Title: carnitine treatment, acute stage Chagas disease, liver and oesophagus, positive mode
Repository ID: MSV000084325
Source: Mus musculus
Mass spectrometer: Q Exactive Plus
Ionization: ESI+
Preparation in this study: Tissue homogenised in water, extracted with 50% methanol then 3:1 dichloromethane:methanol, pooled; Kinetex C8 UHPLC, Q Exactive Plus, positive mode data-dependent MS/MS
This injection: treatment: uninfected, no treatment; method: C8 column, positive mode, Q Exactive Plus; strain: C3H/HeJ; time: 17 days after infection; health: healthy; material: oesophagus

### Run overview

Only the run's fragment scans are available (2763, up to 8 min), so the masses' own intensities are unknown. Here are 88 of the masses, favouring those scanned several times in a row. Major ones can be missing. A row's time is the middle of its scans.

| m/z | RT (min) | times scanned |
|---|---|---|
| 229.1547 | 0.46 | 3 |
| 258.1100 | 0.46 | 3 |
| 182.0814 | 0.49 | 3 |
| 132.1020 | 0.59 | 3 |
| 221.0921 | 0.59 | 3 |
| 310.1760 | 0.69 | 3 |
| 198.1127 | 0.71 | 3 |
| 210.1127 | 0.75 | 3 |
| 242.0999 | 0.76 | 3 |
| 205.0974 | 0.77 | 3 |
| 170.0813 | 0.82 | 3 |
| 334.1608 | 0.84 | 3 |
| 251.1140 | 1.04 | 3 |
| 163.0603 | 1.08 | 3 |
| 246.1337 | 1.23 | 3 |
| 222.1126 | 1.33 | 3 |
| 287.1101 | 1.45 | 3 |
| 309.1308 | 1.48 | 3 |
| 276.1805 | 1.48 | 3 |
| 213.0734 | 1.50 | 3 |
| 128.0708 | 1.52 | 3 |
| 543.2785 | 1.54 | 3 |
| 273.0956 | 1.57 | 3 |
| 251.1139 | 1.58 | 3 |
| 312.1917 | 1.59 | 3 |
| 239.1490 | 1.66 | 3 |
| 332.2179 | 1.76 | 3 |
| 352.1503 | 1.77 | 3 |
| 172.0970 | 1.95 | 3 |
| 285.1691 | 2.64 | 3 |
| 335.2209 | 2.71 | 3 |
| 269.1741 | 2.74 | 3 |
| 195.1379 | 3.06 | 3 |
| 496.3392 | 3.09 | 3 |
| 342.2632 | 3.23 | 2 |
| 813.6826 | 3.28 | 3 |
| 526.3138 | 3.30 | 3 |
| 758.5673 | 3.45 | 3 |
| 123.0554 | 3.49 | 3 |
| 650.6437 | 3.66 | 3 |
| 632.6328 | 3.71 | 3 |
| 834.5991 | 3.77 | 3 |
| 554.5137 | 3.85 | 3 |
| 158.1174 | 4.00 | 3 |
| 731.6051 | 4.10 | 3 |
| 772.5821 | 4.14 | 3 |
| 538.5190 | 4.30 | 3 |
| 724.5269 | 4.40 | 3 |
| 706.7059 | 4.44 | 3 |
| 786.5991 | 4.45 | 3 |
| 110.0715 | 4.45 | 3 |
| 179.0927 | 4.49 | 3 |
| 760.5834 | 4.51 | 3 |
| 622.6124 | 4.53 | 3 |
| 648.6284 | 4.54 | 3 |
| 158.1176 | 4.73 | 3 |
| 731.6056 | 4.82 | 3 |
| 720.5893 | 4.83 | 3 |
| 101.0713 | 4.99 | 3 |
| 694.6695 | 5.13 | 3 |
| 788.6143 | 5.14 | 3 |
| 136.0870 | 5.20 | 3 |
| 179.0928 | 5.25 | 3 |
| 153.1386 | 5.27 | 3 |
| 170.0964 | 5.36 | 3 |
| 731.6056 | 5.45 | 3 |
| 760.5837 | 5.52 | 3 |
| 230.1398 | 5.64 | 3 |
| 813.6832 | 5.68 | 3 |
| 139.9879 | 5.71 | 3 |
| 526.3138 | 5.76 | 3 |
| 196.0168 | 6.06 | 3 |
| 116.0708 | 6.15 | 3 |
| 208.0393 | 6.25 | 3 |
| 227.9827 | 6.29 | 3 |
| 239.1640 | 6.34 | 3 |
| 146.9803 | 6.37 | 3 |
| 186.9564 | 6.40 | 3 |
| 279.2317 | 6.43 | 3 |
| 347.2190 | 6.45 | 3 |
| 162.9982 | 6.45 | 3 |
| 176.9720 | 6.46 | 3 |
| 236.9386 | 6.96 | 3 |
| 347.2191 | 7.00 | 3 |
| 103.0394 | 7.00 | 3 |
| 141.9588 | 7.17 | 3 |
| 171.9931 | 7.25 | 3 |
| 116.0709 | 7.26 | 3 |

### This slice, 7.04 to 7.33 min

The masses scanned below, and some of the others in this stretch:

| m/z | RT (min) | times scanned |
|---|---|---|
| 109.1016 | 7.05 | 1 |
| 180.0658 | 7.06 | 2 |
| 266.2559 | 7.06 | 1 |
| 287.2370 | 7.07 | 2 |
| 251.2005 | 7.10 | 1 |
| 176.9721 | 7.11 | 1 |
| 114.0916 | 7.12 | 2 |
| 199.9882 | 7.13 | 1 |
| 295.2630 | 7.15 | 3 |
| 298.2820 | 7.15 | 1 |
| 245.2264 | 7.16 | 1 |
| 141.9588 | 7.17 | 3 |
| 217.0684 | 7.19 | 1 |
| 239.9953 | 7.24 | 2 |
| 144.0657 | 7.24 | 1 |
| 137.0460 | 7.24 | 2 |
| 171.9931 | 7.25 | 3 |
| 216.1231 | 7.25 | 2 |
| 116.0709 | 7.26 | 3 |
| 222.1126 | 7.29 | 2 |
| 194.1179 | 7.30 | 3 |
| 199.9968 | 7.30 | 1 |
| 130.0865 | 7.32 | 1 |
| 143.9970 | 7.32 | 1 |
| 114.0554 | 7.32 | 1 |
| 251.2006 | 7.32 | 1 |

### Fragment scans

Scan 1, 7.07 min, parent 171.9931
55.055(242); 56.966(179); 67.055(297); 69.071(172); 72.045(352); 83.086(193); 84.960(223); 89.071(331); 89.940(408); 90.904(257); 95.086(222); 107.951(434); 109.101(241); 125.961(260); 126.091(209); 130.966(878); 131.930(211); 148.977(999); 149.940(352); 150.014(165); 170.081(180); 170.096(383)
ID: Reads as iron adduct ion (FeC4H8N2O2+). This scan alone may not settle the call.

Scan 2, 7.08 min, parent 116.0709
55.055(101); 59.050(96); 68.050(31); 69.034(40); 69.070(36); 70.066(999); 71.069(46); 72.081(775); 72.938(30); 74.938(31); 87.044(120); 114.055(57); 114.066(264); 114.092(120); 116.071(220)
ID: Neutral losses: CO2 to 72.081, CH2O2 to 70.066. Peaks explained: 72.081 C4H10N+, 70.066 C4H8N+. Tentatively Proline, O=C(O)C1CCCN1 (C5H9NO2, [M+H]+). Class: Carboxylic acids and derivatives.
Candidates for C5H9NO2 [M+H]+, with the chance of each:
Proline, O=C(O)C1CCCN1 0.68
2-imino-3-methylbutanoic acid, CC(C)C(=N)C(=O)O 0.04
2-(prop-1-enylamino)acetic acid, CC=CNCC(=O)O 0.03
not listed 0.25

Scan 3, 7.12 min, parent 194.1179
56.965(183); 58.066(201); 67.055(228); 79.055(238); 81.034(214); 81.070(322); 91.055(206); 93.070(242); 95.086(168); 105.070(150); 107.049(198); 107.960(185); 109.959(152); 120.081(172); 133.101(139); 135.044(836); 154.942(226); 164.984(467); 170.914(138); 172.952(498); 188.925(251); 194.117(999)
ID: Neutral losses: C3H9N to 135.044. Ion formula probably C11H16NO2+.

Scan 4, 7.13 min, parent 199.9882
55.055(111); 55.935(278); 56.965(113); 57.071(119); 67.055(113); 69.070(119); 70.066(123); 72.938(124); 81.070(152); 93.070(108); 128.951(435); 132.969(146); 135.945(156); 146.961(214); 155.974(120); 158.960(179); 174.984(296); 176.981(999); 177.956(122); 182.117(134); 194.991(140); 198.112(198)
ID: Reads as inorganic or metal-containing ion. This scan alone may not settle the call.

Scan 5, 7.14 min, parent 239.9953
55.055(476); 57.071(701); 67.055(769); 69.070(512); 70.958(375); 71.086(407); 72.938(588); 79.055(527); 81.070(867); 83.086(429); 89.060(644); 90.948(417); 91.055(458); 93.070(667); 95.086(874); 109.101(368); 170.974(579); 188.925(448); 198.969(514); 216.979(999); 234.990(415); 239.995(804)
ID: Reads as inorganic or metal-containing ion.

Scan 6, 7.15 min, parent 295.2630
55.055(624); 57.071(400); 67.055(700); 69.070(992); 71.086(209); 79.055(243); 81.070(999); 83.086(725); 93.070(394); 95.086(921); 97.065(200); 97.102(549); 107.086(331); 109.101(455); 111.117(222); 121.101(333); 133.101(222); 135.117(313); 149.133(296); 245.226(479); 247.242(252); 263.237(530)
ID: Tentatively the lipid FA 18:1;O methyl ester (C19H36O3, [M+H-H2O]+).

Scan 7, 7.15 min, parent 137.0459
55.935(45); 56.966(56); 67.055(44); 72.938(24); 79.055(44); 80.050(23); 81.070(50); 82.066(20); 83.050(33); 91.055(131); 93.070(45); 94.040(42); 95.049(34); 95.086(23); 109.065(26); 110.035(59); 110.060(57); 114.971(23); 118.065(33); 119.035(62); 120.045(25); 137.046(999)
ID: Neutral losses: H2O to 119.035, HCN to 110.035, HNCO to 94.040. Assigned ions: 119.035 C5H3N4+, 110.035 C4H4N3O+, 94.040 C4H4N3+. Likely formula C5H4N4O ([M+H]+, ion C5H5N4O+).

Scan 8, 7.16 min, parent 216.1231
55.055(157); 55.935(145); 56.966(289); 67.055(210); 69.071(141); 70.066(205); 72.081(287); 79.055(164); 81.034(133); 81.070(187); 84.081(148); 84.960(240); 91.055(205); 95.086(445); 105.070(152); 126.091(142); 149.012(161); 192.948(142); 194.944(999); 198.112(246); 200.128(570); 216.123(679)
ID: Neutral losses: H2O to 198.112, C5H8O4 to 84.081, C6H10O4 to 70.066. Assigned product ions: 198.112 C10H16NO3+, 95.086 C7H11+, 91.055 C7H7+, 72.081 C4H10N+, 70.066 C4H8N+, 67.055 C5H7+. Ion formula probably C10H18NO4+.

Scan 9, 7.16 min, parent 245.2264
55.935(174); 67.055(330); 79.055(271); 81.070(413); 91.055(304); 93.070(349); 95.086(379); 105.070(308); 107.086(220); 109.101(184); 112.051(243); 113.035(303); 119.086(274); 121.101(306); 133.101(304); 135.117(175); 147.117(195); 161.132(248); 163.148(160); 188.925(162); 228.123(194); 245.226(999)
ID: Low-mass fragments fit 105.070 C8H9+, 95.086 C7H11+, 93.070 C7H9+, 81.070 C6H9+, 67.055 C5H7+. Formula: undetermined. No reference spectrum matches.

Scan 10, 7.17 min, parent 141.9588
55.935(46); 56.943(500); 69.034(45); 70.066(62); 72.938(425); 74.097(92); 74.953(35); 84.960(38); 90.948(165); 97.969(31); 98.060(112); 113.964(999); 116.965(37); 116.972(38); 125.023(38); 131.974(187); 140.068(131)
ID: Reads as iron adduct ion (FeC3H4NO2+).

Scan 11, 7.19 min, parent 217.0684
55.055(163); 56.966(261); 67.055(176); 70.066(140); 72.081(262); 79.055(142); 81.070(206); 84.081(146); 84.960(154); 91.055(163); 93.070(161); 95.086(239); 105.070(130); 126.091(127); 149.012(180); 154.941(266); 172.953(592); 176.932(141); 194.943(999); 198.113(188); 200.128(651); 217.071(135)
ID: Low-mass fragments fit 93.070 C7H9+, 91.055 C7H7+, 79.055 C6H7+, 67.055 C5H7+, 55.055 C4H7+. Formula: undetermined. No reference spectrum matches.

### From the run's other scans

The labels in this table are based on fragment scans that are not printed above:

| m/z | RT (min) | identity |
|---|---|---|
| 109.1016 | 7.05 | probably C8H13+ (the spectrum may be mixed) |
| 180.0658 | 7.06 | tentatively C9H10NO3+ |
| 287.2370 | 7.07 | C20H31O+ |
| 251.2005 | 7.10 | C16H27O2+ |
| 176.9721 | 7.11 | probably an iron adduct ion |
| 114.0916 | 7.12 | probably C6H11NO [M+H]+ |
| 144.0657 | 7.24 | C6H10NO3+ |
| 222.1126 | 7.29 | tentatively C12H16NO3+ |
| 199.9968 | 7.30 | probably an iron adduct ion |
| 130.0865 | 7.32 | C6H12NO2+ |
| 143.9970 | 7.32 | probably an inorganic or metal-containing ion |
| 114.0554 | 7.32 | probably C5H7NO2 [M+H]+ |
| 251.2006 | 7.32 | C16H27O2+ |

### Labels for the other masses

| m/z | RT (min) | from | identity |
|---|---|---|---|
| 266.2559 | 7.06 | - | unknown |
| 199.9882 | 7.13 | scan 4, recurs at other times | probably an inorganic or metal-containing ion (perhaps background, or a peak's tail) |
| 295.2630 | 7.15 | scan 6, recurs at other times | tentatively FA 18:1;O methyl ester, C19H36O3 [M+H-H2O]+ (perhaps background, or a peak's tail) |
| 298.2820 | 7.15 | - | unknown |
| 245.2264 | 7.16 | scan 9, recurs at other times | unknown (perhaps background, or a peak's tail) |
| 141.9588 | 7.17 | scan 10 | probably an iron adduct ion |
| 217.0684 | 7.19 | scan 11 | unknown |
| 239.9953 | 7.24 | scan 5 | probably an inorganic or metal-containing ion |
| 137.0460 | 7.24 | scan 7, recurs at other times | probably C5H4N4O [M+H]+ (perhaps background, or a peak's tail) |
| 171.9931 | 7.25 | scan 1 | probably an iron adduct ion |
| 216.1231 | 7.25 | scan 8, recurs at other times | tentatively C10H18NO4+ (perhaps background, or a peak's tail) |
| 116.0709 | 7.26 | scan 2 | tentatively Proline, C5H9NO2 [M+H]+ |
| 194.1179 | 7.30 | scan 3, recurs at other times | tentatively C11H16NO2+ (perhaps background, or a peak's tail) |